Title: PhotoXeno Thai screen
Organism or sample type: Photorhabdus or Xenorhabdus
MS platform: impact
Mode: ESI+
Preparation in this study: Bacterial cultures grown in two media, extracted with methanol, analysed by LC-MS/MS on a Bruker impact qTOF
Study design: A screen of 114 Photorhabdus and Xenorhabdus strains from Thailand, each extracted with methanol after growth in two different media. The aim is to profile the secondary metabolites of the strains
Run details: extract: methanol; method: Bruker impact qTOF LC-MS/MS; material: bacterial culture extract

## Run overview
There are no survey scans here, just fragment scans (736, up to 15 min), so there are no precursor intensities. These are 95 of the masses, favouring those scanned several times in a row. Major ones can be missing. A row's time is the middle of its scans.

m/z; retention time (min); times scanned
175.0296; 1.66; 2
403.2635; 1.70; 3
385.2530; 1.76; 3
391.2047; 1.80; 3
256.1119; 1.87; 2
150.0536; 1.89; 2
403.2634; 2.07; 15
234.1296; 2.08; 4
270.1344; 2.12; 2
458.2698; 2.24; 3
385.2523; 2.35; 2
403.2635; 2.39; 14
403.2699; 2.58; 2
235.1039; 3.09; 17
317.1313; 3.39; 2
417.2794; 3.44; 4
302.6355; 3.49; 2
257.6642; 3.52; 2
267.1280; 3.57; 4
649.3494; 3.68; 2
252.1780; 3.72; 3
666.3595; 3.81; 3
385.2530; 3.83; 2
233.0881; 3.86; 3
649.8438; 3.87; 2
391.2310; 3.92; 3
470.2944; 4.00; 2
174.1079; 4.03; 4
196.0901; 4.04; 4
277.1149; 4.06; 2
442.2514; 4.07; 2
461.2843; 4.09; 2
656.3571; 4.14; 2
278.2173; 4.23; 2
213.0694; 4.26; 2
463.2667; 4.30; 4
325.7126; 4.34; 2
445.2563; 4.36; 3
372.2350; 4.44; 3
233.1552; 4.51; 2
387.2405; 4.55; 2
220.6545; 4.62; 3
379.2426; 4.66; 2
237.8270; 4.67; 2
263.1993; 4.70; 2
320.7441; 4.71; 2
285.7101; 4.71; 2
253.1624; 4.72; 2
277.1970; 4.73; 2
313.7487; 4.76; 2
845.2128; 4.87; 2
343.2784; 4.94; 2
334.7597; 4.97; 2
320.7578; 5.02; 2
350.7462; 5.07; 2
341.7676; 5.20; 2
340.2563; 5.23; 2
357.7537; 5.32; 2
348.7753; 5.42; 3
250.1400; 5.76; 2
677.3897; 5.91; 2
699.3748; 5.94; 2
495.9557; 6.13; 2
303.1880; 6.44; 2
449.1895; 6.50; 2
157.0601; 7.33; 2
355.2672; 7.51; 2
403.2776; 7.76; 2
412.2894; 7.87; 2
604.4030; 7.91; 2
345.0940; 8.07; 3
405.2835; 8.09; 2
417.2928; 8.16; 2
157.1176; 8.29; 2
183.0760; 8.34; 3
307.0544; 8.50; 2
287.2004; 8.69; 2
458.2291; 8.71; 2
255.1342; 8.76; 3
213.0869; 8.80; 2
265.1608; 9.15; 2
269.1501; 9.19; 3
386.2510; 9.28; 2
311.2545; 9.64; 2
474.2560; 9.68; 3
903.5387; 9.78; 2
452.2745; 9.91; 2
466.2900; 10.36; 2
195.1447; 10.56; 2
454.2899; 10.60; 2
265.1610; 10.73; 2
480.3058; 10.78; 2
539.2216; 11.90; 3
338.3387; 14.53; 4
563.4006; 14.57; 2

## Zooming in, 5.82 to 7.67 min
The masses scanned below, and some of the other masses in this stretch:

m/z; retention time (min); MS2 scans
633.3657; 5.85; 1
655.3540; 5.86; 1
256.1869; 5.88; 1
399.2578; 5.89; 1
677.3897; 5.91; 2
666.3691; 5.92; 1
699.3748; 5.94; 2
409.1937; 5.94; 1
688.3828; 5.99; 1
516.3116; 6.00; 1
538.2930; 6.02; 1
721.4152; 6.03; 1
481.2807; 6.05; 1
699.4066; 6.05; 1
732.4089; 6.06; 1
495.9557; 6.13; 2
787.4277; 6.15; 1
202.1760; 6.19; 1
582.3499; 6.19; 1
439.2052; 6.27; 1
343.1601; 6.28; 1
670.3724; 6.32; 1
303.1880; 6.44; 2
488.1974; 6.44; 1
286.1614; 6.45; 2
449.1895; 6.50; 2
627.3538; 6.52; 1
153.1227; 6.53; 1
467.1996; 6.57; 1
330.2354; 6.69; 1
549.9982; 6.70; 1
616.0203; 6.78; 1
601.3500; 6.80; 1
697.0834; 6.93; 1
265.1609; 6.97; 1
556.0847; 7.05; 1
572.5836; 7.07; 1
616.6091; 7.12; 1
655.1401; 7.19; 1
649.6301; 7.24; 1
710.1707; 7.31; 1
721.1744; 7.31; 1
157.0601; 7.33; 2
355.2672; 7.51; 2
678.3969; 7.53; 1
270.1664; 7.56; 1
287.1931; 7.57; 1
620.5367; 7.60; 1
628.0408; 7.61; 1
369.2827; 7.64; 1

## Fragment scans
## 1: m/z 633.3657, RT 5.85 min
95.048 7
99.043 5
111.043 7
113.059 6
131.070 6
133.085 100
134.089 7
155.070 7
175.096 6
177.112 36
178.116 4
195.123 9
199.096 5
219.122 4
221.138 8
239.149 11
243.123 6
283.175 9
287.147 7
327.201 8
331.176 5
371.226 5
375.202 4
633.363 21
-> Ion formula probably C28H57O15+. This scan alone may not settle the call. (p = 0.68).
Ranked candidates for C28H56O15 [M+H]+: COC(=O)CCOCCOCCOCCOCCOCCOCCOCCOCCOCCOCCOCCOCCO 27%; CC(=O)OCCOCCOCCOCCOCCOCCOCCOCCOCCOCCOCCOCCOCCO 7%; other 66%
Peak assignments: 633.363 C28H57O15+ (precursor); 371.226 C16H35O9+; 331.176 C16H27O7+; 327.201 C14H31O8+; 287.147 C14H23O6+; 283.175 C12H27O7+; 243.123 C12H19O5+; 239.149 C10H23O6+; 221.138 C10H21O5+; 219.122 C10H19O5+; 199.096 C10H15O4+; 195.123 C8H19O5+; 177.112 C8H17O4+; 175.096 C8H15O4+; 155.070 C8H11O3+; 133.085 C6H13O3+; 131.070 C6H11O3+; 113.059 C6H9O2+; 111.043 C6H7O2+; 99.043 C5H7O2+; 95.048 C6H7O+

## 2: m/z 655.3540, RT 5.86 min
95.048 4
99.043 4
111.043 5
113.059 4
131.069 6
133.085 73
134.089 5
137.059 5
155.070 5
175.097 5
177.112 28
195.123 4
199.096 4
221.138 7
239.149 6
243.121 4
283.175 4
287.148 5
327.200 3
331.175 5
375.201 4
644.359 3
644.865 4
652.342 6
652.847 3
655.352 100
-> Ion formula probably C30H55O15+. This scan alone may not settle the call. (p = 0.72).
Peak assignments: 655.352 C30H55O15+ (precursor); 375.201 C18H31O8+; 331.175 C16H27O7+; 327.200 C14H31O8+; 287.148 C14H23O6+; 283.175 C12H27O7+; 243.121 C12H19O5+; 239.149 C10H23O6+; 221.138 C10H21O5+; 199.096 C10H15O4+; 195.123 C8H19O5+; 177.112 C8H17O4+; 175.097 C8H15O4+; 155.070 C8H11O3+; 137.059 C8H9O2+; 133.085 C6H13O3+; 131.069 C6H11O3+; 113.059 C6H9O2+; 111.043 C6H7O2+; 99.043 C5H7O2+; 95.048 C6H7O+

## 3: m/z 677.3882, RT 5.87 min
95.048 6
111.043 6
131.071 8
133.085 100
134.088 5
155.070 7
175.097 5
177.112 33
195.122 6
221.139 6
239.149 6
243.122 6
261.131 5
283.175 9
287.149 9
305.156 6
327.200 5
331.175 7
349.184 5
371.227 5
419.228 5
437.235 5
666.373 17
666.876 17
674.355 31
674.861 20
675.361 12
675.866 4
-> Tentative formulas, best first: C37H57O11+, score 0.12.

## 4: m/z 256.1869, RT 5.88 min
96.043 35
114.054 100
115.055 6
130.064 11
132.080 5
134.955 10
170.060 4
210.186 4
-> Tentative formulas, best first: C14H26NO3+, score 0.32.

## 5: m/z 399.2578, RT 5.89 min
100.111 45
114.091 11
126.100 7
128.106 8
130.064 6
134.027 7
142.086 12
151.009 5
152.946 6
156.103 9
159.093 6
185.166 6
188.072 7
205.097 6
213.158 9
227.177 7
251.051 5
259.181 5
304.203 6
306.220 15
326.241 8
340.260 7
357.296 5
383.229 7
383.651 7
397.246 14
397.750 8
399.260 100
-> Low-mass fragments fit 156.103 C8H14NO2+, 100.111 C6H14N+.

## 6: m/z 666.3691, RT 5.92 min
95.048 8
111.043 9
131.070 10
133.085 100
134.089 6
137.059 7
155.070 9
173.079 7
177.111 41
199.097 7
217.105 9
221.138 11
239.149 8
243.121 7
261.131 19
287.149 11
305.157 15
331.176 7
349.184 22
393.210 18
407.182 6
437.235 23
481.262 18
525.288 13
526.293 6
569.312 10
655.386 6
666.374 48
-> Tentative formulas, best first: C31H56NO14+, score 0.12.

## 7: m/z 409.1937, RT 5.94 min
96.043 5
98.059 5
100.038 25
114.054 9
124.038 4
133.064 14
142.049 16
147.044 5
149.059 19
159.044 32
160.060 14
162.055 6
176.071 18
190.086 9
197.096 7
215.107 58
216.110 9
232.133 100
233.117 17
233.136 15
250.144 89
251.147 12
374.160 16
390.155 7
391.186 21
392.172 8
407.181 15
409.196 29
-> C20H29N2O7+; most likely C20H28N2O7 as [M+H]+. No structure assigned. (p = 0.84).
Ranked candidates: Bacillcoumacin B, CC(=O)NCC(O)C(O)C(=O)NC(CC(C)C)C1Cc2cccc(O)c2C(=O)O1 as [M+H]+ 6%; Bacillcoumacin D, CC(C)CC(NC(=O)C(O)C1CCC(=O)O1)C1Cc2cccc(O)c2C(=O)O1 as [M+NH4]+ 4%; other 90%
Peak assignments: 409.196 C20H29N2O7+ (precursor); 392.172 C20H26NO7+; 391.186 C20H27N2O6+; 374.160 C20H24NO6+; 250.144 C14H20NO3+; 233.117 C14H17O3+; 232.133 C14H18NO2+; 215.107 C14H15O2+; 197.096 C14H13O+; 190.086 C11H12NO2+; 176.071 C10H10NO2+; 162.055 C9H8NO2+; 160.060 C6H10NO4+; 159.044 C10H7O2+; 149.059 C9H9O2+; 147.044 C9H7O2+; 142.049 C6H8NO3+; 133.064 C9H9O+; 124.038 C6H6NO2+; 114.054 C5H8NO2+; 100.038 C4H6NO2+; 98.059 C5H8NO+; 96.043 C5H6NO+

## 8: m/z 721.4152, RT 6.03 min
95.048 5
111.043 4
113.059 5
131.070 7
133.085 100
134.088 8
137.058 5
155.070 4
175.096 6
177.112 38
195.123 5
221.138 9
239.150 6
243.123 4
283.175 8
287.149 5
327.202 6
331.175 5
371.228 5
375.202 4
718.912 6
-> Tentative formulas, best first: C39H61O12+, score 0.12.

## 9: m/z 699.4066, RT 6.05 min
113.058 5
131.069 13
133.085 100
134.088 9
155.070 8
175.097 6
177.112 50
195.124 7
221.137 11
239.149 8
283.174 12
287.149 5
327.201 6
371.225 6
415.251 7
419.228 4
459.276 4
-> Tentative formulas, best first: C40H59O10+, score 0.30.

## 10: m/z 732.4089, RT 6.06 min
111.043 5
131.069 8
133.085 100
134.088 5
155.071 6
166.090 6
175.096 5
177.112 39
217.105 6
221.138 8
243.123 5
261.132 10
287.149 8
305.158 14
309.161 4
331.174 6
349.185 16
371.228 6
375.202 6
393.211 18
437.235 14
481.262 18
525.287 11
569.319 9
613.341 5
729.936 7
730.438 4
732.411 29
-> Tentative formulas, best first: C36H62NO14+, score 0.11; C43H58NO9+, score 0.11.

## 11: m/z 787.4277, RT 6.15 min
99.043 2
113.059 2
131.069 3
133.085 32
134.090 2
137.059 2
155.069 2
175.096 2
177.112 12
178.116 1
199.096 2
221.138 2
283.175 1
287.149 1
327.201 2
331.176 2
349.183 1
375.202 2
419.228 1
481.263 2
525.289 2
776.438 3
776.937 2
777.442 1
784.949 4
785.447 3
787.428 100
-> Ion formula probably C36H67O18+. (p = 0.77).
Peak assignments: 787.428 C36H67O18+ (precursor); 525.289 C24H45O12+; 481.263 C22H41O11+; 419.228 C20H35O9+; 375.202 C18H31O8+; 349.183 C16H29O8+; 331.176 C16H27O7+; 327.201 C14H31O8+; 287.149 C14H23O6+; 283.175 C12H27O7+; 221.138 C10H21O5+; 199.096 C10H15O4+; 177.112 C8H17O4+; 175.096 C8H15O4+; 155.069 C8H11O3+; 137.059 C8H9O2+; 133.085 C6H13O3+; 131.069 C6H11O3+; 113.059 C6H9O2+; 99.043 C5H7O2+

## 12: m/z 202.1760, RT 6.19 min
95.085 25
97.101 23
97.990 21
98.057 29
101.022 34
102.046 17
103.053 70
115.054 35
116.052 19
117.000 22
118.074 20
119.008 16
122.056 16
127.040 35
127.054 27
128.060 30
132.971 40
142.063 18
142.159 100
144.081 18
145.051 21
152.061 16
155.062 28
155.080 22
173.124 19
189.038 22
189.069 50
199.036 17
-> No annotation.

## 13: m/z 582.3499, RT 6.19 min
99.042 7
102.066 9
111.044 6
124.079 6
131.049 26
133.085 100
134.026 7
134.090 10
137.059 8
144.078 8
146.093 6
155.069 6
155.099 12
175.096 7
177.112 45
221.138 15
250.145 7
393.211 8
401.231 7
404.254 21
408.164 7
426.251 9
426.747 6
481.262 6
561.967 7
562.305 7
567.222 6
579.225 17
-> Tentative formulas, best first: C31H53NO7P+, score 0.15.

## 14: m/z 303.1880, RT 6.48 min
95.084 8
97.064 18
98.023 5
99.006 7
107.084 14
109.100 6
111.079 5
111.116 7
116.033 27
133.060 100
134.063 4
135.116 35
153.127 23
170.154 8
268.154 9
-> C14H27N2O5+; most likely C14H26N2O5 as [M+H]+. No structure assigned. (p = 0.99). Class: Carboxylic acids and derivatives.
Peak assignments: 268.154 C14H22NO4+; 170.154 C10H20NO+; 153.127 C10H17O+; 135.116 C10H15+; 133.060 C4H9N2O3+; 116.033 C4H6NO3+; 111.116 C8H15+; 111.079 C7H11O+; 109.100 C8H13+; 107.084 C8H11+; 99.006 C4H3O3+; 98.023 C4H4NO2+; 97.064 C6H9O+; 95.084 C7H11+

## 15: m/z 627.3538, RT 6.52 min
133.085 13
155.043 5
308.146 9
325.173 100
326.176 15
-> Appears at about the same time as scan 14, and the two masses fit one molecule, C14H26N2O5, as [M+H]+ there and [2M+Na]+ here. That would make the ion C28H52N4NaO10+.
Peak assignments: 133.085 C6H13O3+

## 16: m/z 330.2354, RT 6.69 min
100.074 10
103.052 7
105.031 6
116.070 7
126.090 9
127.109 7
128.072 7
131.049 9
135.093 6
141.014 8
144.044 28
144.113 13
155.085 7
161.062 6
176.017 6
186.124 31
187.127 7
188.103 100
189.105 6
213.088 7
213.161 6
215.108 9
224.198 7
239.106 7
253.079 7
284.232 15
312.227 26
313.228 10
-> Tentative formulas, best first: C16H32N3O4+, score 0.88. If right, neutral C16H31N3O4, [M+H]+. If C16H32N3O4+: assigned product ions: 312.227 C16H30N3O3+, 284.232 C15H30N3O2+, 224.198 C14H26NO+, 188.103 C7H14N3O3+, 155.085 C12H11+, 144.113 C6H14N3O+, 144.044 C9H6NO+, 135.093 C8H11N2+, 131.049 C9H7O+, 126.090 C7H12NO+, 116.070 C5H10NO2+, 103.052 C8H7+, 100.074 C5H10NO+. Mass differences fit H2O to 312.227, CH2O2 to 284.232.

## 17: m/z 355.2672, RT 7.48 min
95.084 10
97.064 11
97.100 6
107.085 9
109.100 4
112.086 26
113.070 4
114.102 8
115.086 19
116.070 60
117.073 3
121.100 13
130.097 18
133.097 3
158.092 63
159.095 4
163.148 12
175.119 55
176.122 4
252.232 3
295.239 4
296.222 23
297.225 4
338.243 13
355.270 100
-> The ion is C18H35N4O3+. (p = 0.98). Class: Carboxylic acids and derivatives.
Peak assignments: 355.270 C18H35N4O3+ (precursor); 338.243 C18H32N3O3+; 296.222 C17H30NO3+; 295.239 C17H31N2O2+; 252.232 C16H30NO+; 175.119 C6H15N4O2+; 163.148 C12H19+; 158.092 C6H12N3O2+; 133.097 C5H13N2O2+; 130.097 C5H12N3O+; 121.100 C9H13+; 116.070 C5H10NO2+; 115.086 C5H11N2O+; 114.102 C5H12N3+; 113.070 C5H9N2O+; 112.086 C5H10N3+; 109.100 C8H13+; 107.085 C8H11+; 97.100 C7H13+; 97.064 C6H9O+; 95.084 C7H11+

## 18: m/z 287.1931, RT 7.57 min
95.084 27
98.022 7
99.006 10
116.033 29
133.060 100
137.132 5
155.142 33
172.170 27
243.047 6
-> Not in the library, but it fragments like Asn-C9:0 (CCCCCCCCC(=O)NC(CC(N)=O)C(=O)O) offset by +14.0157 = +CH2. Ion C14H27N2O4+, neutral C14H26N2O4. Probably one more CH2 (methylated form or homolog); the site is not known. The scaffold is a hypothesis.
Peak assignments: 172.170 C10H22NO+; 155.142 C10H19O+; 137.132 C10H17+; 133.060 C4H9N2O3+; 116.033 C4H6NO3+; 99.006 C4H3O3+; 98.022 C4H4NO2+; 95.084 C7H11+

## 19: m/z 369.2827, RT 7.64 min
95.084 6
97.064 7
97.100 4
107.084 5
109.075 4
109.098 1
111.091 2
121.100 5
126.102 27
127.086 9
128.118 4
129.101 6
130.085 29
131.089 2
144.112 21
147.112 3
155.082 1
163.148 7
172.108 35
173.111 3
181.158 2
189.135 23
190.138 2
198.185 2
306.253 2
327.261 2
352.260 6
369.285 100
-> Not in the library, but it fragments like FA 12:1 amide of arginine offset by +14.0157 = +CH2. So [M+H]+ of C19H36N4O3. Reads as one more CH2 (methylated form or homolog). The scaffold is a hypothesis.
Peak assignments: 369.285 C19H37N4O3+ (precursor); 352.260 C19H34N3O3+; 198.185 C12H24NO+; 189.135 C7H17N4O2+; 172.108 C7H14N3O2+; 163.148 C12H19+; 155.082 C7H11N2O2+; 147.112 C6H15N2O2+; 144.112 C6H14N3O+; 130.085 C6H12NO2+; 129.101 C6H13N2O+; 128.118 C6H14N3+; 126.102 C6H12N3+; 121.100 C9H13+; 111.091 C6H11N2+; 107.084 C8H11+; 97.100 C7H13+; 95.084 C7H11+

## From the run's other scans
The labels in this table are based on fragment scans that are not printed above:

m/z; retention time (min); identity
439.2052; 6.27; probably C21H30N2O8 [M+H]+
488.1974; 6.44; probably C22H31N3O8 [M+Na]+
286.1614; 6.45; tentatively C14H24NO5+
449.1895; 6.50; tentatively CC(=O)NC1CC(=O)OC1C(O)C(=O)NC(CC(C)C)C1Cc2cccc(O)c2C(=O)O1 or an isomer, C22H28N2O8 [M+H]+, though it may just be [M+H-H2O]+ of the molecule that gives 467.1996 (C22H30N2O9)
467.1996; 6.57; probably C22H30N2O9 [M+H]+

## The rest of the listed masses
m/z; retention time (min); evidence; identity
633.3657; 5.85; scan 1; tentatively C28H57O15+, in a PEG-type series, so probably a contaminant
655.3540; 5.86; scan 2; tentatively C30H55O15+
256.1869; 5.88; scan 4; unknown
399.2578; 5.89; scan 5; unknown
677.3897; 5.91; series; probably an ethoxylated polymer, in a series with steps of C2H4O
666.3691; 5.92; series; probably an ethoxylated polymer, in a series with steps of C2H4O
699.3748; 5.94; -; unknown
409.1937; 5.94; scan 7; probably C20H28N2O7 [M+H]+
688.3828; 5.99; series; probably an ethoxylated polymer, in a series with steps of C2H4O
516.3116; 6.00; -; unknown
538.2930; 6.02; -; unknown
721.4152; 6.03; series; probably an ethoxylated polymer, in a series with steps of C2H4O
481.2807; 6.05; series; probably an ethoxylated polymer, in a series with steps of C2H4O
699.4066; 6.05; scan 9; unknown
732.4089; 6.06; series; probably an ethoxylated polymer, in a series with steps of C2H4O
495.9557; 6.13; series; probably an ethoxylated polymer, in a series with steps of C2H4O
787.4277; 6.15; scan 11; tentatively C36H67O18+
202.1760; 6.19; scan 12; unknown
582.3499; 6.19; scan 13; unknown
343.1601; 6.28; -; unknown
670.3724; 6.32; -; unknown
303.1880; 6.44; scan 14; probably C14H26N2O5 [M+H]+
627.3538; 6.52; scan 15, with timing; probably [2M+Na]+ of the molecule that gives 303.1880 (C14H26N2O5)
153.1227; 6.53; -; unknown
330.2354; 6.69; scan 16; unknown
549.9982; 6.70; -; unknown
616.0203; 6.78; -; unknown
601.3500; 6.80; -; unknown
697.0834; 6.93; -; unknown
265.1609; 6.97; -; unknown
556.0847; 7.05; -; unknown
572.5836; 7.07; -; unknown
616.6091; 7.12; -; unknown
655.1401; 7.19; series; probably an ethoxylated polymer, in a series with steps of C2H4O
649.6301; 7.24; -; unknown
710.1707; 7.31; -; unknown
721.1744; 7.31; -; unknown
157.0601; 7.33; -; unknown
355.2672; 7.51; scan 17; C18H35N4O3+
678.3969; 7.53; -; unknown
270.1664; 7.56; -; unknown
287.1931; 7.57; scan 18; C14H27N2O4+
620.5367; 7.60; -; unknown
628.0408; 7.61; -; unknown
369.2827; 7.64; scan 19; probably C19H36N4O3 [M+H]+

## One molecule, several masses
- At 6.44 min, 2 masses probably come from one molecule, C14H26N2O5: 303.1880 [M+H]+ and 627.3538 [2M+Na]+.